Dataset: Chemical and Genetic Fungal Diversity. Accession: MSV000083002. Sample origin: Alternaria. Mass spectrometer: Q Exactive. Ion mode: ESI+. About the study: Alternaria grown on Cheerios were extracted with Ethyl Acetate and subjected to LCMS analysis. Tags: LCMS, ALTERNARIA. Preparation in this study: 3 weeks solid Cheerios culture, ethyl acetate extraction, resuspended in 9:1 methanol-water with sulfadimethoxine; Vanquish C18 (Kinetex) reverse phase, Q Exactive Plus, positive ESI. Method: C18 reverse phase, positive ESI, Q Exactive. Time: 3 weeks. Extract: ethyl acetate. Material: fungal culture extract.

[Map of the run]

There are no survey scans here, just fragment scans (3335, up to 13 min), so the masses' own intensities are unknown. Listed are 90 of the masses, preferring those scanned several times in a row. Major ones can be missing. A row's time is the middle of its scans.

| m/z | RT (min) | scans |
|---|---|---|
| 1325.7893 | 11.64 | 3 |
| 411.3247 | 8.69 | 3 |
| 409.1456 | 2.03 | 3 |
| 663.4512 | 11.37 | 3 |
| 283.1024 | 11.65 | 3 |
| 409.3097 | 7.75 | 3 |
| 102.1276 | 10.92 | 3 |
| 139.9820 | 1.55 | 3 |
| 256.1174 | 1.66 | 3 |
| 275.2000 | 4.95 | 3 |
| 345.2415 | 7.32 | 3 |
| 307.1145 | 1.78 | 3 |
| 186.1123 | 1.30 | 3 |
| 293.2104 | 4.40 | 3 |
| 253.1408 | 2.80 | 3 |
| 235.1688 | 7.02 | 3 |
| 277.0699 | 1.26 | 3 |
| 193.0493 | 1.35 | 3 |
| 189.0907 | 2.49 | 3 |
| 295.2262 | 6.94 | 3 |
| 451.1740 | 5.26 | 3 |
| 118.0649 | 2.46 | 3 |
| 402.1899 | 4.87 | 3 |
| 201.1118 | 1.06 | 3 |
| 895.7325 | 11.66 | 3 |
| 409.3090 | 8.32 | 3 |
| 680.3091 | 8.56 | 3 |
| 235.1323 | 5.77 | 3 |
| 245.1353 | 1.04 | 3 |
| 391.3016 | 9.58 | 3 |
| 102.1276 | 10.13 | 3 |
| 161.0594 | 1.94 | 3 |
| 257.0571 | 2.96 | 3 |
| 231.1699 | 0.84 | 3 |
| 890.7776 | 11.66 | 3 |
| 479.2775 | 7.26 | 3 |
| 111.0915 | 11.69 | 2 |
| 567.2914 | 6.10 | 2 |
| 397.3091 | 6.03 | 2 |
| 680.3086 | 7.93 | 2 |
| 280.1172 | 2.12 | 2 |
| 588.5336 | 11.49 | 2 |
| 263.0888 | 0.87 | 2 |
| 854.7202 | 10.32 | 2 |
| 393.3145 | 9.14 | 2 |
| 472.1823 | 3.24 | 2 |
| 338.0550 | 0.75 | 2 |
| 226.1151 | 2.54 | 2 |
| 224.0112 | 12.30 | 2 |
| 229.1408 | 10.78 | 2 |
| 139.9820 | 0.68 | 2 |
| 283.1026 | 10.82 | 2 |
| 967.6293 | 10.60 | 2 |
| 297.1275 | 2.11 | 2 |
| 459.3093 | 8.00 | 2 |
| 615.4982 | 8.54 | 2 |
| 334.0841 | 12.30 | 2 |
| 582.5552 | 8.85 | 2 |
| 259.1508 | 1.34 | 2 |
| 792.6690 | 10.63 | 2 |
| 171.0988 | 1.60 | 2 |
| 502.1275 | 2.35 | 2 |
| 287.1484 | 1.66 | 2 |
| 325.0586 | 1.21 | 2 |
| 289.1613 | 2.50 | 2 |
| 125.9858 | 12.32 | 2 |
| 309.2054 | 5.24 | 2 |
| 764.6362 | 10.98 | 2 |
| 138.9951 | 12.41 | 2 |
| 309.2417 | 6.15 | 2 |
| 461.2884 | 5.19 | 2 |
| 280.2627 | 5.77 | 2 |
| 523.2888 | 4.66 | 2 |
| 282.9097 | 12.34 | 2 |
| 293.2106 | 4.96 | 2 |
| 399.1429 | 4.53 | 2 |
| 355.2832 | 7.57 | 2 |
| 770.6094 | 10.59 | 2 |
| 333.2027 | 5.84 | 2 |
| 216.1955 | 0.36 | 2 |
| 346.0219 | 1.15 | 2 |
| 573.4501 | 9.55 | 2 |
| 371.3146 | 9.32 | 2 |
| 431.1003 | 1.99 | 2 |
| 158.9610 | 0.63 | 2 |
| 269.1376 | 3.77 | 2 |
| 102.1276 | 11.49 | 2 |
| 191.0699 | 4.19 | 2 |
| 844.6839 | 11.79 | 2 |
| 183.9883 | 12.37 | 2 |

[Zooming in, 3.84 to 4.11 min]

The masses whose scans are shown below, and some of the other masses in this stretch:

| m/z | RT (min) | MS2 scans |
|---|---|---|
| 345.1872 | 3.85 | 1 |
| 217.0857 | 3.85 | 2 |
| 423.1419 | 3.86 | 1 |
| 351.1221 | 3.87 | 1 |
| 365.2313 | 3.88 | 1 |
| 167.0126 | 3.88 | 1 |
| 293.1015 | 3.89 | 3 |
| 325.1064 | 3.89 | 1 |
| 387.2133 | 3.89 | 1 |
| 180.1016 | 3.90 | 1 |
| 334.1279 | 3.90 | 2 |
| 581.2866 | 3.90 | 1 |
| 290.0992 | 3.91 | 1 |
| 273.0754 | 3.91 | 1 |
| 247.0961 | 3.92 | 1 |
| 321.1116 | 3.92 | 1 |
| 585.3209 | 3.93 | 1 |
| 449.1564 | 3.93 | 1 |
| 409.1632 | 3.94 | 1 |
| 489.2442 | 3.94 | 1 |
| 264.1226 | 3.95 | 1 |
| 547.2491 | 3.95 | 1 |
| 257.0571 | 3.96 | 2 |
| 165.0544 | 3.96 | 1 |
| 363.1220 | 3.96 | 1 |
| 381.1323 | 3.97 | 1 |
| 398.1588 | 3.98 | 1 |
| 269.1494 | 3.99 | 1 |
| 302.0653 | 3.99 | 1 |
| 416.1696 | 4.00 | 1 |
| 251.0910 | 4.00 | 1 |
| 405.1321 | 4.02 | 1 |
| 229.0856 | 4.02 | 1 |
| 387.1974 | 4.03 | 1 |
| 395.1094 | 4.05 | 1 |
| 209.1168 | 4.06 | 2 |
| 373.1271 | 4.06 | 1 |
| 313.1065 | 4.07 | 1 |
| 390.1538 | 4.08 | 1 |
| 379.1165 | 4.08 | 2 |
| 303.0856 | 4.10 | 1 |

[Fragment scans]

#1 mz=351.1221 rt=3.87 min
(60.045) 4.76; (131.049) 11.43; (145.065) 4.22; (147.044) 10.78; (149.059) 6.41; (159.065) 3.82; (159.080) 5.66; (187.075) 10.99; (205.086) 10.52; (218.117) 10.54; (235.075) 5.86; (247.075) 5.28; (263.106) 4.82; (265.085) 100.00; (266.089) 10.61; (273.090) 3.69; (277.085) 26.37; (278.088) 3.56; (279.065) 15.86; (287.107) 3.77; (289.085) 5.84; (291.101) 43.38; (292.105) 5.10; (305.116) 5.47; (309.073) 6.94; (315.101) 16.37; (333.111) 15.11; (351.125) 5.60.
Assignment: The ion is C21H19O5+.
Peak assignments:
351.125 C21H19O5+ (precursor)
333.111 C21H17O4+
315.101 C21H15O3+
305.116 C20H17O3+
291.101 C19H15O3+
289.085 C19H13O3+
279.065 C17H11O4+
277.085 C18H13O3+
265.085 C17H13O3+
263.106 C18H15O2+
247.075 C17H11O2+
235.075 C16H11O2+
205.086 C12H13O3+
187.075 C12H11O2+
159.080 C11H11O+
149.059 C9H9O2+
147.044 C9H7O2+
145.065 C10H9O+
131.049 C9H7O+

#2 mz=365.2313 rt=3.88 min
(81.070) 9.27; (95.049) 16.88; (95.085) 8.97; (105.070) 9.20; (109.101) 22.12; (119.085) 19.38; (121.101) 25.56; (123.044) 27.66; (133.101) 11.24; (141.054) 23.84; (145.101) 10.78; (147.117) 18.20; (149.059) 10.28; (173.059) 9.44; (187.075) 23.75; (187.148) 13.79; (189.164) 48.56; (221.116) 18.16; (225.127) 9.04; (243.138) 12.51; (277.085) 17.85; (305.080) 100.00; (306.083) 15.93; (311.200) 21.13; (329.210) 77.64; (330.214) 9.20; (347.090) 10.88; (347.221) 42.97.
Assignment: Ion C21H33O5+, likely [M+H]+ of C21H32O5; structure open.
Peak assignments:
347.221 C21H31O4+
329.210 C21H29O3+
311.200 C21H27O2+
221.116 C13H17O3+
189.164 C14H21+
187.148 C14H19+
187.075 C12H11O2+
173.059 C11H9O2+
149.059 C9H9O2+
147.117 C11H15+
145.101 C11H13+
141.054 C7H9O3+
133.101 C10H13+
123.044 C7H7O2+
121.101 C9H13+
119.085 C9H11+
109.101 C8H13+
105.070 C8H9+
95.085 C7H11+
95.049 C6H7O+
81.070 C6H9+

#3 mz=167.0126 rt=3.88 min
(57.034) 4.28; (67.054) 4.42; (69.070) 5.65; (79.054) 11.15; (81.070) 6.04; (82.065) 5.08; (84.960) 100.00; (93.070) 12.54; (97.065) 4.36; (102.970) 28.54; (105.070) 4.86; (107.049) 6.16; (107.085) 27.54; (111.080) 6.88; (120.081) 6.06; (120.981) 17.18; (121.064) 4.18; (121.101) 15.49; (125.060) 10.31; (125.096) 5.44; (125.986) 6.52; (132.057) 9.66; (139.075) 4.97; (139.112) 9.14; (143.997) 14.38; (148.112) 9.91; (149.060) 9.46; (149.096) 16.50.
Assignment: Reads as inorganic or metal-containing ion. A better scan would help confirm this.

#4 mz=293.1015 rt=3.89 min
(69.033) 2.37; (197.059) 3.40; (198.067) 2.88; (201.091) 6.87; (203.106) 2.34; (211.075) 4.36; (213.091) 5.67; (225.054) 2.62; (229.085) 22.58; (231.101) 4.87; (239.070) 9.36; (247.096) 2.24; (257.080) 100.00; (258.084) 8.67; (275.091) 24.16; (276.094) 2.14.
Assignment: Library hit: Altenuene; C15H16O6; [M+H]+; COc1cc(O)c2c(c1)C1=CC(O)C(O)CC1(C)OC2=O.
Peak assignments:
275.091 C15H15O5+
257.080 C15H13O4+
239.070 C15H11O3+
231.101 C14H15O3+
229.085 C14H13O3+
225.054 C14H9O3+
213.091 C14H13O2+
211.075 C14H11O2+
203.106 C13H15O2+
201.091 C13H13O2+
197.059 C13H9O2+
69.033 C4H5O+

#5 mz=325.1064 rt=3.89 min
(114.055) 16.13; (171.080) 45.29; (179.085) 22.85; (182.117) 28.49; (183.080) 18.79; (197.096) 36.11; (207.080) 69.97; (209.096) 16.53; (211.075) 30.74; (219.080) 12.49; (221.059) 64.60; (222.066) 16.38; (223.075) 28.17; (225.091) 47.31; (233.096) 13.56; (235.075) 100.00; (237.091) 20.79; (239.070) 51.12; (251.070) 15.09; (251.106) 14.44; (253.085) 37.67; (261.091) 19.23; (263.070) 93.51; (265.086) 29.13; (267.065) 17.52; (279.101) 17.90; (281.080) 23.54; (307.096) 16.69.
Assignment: The ion is C19H17O5+.
Peak assignments:
307.096 C19H15O4+
281.080 C17H13O4+
279.101 C18H15O3+
267.065 C16H11O4+
265.086 C17H13O3+
263.070 C17H11O3+
261.091 C18H13O2+
253.085 C16H13O3+
251.106 C17H15O2+
251.070 C16H11O3+
239.070 C15H11O3+
237.091 C16H13O2+
235.075 C16H11O2+
233.096 C17H13O+
225.091 C15H13O2+
223.075 C15H11O2+
222.066 C15H10O2+•
221.059 C15H9O2+
219.080 C16H11O+
211.075 C14H11O2+
209.096 C15H13O+
207.080 C15H11O+
197.096 C14H13O+
183.080 C13H11O+
179.085 C14H11+
171.080 C12H11O+

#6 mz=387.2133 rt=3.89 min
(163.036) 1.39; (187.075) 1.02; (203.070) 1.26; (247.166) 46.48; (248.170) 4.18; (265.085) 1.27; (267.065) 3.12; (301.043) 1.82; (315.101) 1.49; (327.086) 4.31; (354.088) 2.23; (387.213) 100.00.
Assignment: Ion C21H32NaO5+, likely [M+Na]+ of C21H32O5; structure open.
Peak assignments:
387.213 C21H32NaO5+ (precursor)
247.166 C14H24NaO2+
Possible structures for C21H32O5 [M+Na]+ (probability):
Talarolutin B, CC1CC(=O)C2=C(O1)OC1(C)CCC3C(C)(C)C(O)CC(O)C3(C)C1C2, p=21%
Tricycloalternarene 6a, CC(CCC(O)C(C)(C)O)C1=CCC2(C)OC3=C(CC12)C(=O)CCC3O, p=11%
Tricycloalternarene E, CC(CO)CCCC(C)C1=CCC2(C)OC3=C(CC12O)C(=O)C(O)CC3, p=11%
Tricycloalternarene 6b, CC(CCC(O)C(C)(C)O)C1=CCC2(C)OC3=C(CC12)C(=O)C(O)CC3, p=8%
none of these, p=49%

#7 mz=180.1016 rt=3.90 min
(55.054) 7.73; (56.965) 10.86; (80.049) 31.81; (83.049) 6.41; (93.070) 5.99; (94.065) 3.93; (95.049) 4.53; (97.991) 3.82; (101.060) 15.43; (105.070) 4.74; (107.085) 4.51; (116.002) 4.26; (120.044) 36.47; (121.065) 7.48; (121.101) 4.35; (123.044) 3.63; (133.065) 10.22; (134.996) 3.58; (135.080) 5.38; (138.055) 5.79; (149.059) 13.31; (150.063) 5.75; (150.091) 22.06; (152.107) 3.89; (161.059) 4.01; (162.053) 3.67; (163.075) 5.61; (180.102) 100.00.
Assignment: The ion is C10H14NO2+.
Peak assignments:
180.102 C10H14NO2+ (precursor)
163.075 C10H11O2+
152.107 C9H14NO+
150.091 C9H12NO+
149.059 C9H9O2+
138.055 C7H8NO2+
135.080 C9H11O+
133.065 C9H9O+
123.044 C7H7O2+
121.101 C9H13+
121.065 C8H9O+
120.044 C7H6NO+
107.085 C8H11+
105.070 C8H9+
101.060 C5H9O2+
95.049 C6H7O+
94.065 C6H8N+
93.070 C7H9+
83.049 C5H7O+
80.049 C5H6N+
55.054 C4H7+

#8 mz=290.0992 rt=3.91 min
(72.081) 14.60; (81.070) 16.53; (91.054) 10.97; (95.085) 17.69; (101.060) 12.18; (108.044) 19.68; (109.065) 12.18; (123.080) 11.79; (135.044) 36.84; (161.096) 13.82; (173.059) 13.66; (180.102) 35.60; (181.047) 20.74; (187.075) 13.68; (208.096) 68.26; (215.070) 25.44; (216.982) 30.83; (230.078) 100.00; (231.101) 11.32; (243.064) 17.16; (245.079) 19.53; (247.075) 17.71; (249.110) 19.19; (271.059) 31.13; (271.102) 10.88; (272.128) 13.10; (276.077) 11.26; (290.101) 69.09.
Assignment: Tentative composition C13H17NNaO5+.
Peak assignments:
290.101 C13H17NNaO5+ (precursor)
245.079 C12H14NaO4+
230.078 C11H13NNaO3+
215.070 C13H11O3+
208.096 C11H14NO3+
187.075 C12H11O2+
181.047 C7H10NaO4+
180.102 C10H14NO2+
173.059 C11H9O2+
161.096 C11H13O+
135.044 C8H7O2+
123.080 C8H11O+
109.065 C7H9O+
108.044 C6H6NO+
101.060 C5H9O2+
95.085 C7H11+
91.054 C7H7+
81.070 C6H9+
72.081 C4H10N+

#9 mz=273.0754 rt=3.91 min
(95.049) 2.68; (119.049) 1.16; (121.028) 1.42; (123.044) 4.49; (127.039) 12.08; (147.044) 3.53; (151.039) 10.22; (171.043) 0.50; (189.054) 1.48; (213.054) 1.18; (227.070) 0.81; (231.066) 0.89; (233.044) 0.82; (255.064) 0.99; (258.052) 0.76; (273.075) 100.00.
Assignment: Ion C15H13O5+, likely [M+H]+ of C15H12O5; structure open.
Peak assignments:
273.075 C15H13O5+ (precursor)
255.064 C15H11O4+
233.044 C12H9O5+
231.066 C13H11O4+
227.070 C14H11O3+
213.054 C13H9O3+
189.054 C11H9O3+
171.043 C11H7O2+
151.039 C8H7O3+
147.044 C9H7O2+
127.039 C6H7O3+
123.044 C7H7O2+
121.028 C7H5O2+
119.049 C8H7O+
95.049 C6H7O+

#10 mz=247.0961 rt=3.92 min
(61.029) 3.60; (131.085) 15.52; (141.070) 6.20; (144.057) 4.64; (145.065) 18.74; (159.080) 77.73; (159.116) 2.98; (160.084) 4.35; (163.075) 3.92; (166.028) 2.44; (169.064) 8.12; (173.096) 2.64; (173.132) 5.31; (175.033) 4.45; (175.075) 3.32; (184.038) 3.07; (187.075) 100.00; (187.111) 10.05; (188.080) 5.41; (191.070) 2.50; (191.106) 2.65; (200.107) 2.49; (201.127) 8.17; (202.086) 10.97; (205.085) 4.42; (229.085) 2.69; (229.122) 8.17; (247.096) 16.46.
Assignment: The ion is C14H15O4+.
Peak assignments:
247.096 C14H15O4+ (precursor)
205.085 C12H13O3+
187.075 C12H11O2+
169.064 C12H9O+
159.080 C11H11O+
145.065 C10H9O+
141.070 C11H9+
131.085 C10H11+

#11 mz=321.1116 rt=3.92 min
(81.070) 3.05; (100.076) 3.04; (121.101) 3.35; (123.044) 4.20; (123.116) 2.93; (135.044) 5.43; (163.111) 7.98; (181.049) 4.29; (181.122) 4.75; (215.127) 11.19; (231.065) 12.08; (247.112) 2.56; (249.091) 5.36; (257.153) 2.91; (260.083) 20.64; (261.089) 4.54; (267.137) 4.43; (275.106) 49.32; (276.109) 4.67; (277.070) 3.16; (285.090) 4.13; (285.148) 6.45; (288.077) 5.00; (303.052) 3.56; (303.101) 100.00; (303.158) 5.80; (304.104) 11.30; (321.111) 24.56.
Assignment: The ion is C20H17O4+.
Peak assignments:
321.111 C20H17O4+ (precursor)
303.101 C20H15O3+
285.090 C20H13O2+
275.106 C19H15O2+
260.083 C18H12O2+•
249.091 C17H13O2+
231.065 C13H11O4+
181.049 C9H9O4+
135.044 C8H7O2+
123.044 C7H7O2+

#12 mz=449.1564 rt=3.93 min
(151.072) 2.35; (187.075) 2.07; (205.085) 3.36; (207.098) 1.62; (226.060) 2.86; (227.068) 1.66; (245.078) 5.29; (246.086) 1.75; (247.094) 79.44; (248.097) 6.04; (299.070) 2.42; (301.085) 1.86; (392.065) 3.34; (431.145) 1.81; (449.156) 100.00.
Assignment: Tentative composition C24H26NaO7+.
Peak assignments:
449.156 C24H26NaO7+ (precursor)
247.094 C12H16NaO4+
245.078 C12H14NaO4+
205.085 C12H13O3+
Possible structures for C24H26O7 [M+Na]+ (probability):
CC=C(C)C(=O)OC1c2c(ccc3ccc(=O)oc23)OC(C)(C)C1OC(=O)C(C)=CC, p=14%
none of these, p=86%

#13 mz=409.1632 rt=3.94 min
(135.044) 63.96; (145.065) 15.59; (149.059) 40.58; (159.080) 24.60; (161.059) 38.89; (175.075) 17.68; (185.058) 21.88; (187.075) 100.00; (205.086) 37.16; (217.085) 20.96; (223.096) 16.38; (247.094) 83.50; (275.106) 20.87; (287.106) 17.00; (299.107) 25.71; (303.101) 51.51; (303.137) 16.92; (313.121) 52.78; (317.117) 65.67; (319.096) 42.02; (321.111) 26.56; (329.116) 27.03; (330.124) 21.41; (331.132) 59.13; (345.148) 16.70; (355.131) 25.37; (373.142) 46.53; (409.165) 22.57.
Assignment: Mass differences fit 2 H2O to 373.142, 3 H2O to 355.131, CH2O2 + H2O to 345.148.

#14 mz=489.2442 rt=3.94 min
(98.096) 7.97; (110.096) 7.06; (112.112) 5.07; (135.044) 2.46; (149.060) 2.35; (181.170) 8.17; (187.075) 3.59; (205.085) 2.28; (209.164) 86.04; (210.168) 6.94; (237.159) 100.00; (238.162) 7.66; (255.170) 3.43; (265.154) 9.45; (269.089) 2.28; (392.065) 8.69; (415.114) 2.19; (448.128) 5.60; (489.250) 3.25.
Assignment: Low-mass fragments fit 112.112 C7H14N+, 110.096 C7H12N+, 98.096 C6H12N+.

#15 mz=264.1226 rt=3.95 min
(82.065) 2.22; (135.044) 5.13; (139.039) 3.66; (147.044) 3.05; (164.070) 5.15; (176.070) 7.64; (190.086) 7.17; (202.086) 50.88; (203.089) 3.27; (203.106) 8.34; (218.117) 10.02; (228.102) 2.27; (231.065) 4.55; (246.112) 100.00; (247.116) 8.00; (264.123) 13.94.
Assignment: Ion C14H18NO4+, likely [M+H]+ of C14H17NO4; structure open.
Peak assignments:
264.123 C14H18NO4+ (precursor)
246.112 C14H16NO3+
218.117 C13H16NO2+
203.106 C13H15O2+
202.086 C12H12NO2+
190.086 C11H12NO2+
176.070 C10H10NO2+
164.070 C9H10NO2+
135.044 C8H7O2+

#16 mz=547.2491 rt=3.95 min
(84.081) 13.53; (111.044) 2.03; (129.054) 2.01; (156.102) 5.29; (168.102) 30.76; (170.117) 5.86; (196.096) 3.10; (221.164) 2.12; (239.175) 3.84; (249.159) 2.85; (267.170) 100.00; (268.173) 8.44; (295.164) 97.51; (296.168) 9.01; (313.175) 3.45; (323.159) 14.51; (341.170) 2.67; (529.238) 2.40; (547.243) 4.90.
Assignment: Low-mass fragments fit 170.117 C9H16NO2+, 156.102 C8H14NO2+, 84.081 C5H10N+. Tentative formulas, best first: C25H43N2O7S2+ 0.30.

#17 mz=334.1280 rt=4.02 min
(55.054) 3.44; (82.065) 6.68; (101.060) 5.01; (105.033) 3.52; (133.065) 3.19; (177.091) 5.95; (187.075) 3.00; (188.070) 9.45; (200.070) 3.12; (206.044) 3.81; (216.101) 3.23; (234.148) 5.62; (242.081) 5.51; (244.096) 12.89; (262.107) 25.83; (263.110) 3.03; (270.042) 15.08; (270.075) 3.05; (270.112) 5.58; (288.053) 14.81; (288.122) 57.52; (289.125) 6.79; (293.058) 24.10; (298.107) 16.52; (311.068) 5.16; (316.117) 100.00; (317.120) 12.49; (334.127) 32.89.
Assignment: Ion C17H20NO6+, likely [M+H]+ of C17H19NO6; structure open.
Peak assignments:
334.127 C17H20NO6+ (precursor)
316.117 C17H18NO5+
298.107 C17H16NO4+
288.122 C16H18NO4+
270.112 C16H16NO3+
262.107 C14H16NO4+
244.096 C14H14NO3+
242.081 C14H12NO3+
234.148 C14H20NO2+
188.070 C11H10NO2+
177.091 C11H13O2+
101.060 C5H9O2+
82.065 C5H8N+

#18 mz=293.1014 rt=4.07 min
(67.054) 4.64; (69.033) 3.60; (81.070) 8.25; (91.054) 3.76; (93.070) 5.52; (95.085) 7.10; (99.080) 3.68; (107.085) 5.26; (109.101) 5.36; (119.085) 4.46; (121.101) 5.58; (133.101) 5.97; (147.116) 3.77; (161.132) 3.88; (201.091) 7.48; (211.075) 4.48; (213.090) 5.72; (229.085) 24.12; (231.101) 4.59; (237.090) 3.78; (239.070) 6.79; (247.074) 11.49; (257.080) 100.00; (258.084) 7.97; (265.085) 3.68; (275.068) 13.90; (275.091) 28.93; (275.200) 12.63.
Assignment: Formula C15H16O6, ion [M+H]+. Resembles Altenuene (COc1cc(O)c2c(c1)C1=CC(O)C(O)CC1(C)OC2=O) but not peak for peak; possibly an isomer.
Peak assignments:
275.091 C15H15O5+
257.080 C15H13O4+
239.070 C15H11O3+
231.101 C14H15O3+
229.085 C14H13O3+
213.090 C14H13O2+
211.075 C14H11O2+
201.091 C13H13O2+
69.033 C4H5O+

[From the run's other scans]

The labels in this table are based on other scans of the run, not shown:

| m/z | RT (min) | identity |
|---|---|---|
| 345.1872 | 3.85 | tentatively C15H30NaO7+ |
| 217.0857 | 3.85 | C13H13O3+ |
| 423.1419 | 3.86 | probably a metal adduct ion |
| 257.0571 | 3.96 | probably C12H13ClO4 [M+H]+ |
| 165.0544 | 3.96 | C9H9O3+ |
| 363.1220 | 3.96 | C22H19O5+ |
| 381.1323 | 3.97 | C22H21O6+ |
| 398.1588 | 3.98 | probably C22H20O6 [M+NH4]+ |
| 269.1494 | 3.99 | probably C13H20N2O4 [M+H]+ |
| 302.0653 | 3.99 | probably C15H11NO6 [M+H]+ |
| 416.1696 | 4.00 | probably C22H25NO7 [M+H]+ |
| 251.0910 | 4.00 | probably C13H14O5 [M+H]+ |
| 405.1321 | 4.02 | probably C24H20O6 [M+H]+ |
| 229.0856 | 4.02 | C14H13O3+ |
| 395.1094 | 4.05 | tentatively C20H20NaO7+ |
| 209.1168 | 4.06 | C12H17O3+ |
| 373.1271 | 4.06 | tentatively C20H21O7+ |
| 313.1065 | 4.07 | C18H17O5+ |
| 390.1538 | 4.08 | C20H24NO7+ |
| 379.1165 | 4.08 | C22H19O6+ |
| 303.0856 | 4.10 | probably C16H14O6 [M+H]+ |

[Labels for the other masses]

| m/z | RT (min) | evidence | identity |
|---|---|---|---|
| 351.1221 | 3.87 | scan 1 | C21H19O5+ |
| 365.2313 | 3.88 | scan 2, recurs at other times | probably C21H32O5 [M+H]+ (perhaps background, or a peak's tail) |
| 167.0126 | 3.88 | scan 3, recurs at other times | probably an inorganic or metal-containing ion (perhaps background, or a peak's tail) |
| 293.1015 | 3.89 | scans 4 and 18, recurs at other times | putatively Altenuene, C15H16O6 [M+H]+ (perhaps background, or a peak's tail) |
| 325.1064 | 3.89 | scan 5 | C19H17O5+ |
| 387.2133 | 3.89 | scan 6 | probably C21H32O5 [M+Na]+ |
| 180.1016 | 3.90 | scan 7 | C10H14NO2+ |
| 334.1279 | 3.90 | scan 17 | probably C17H19NO6 [M+H]+ |
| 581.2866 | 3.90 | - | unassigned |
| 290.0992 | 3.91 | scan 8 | tentatively C13H17NNaO5+ |
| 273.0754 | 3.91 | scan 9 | probably C15H12O5 [M+H]+ |
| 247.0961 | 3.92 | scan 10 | C14H15O4+ |
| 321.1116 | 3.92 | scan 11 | C20H17O4+ |
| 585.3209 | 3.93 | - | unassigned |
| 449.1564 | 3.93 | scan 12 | tentatively C24H26NaO7+ |
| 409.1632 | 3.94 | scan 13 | unassigned |
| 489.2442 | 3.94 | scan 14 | unassigned |
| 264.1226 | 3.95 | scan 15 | probably C14H17NO4 [M+H]+ |
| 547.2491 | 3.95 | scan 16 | unassigned |
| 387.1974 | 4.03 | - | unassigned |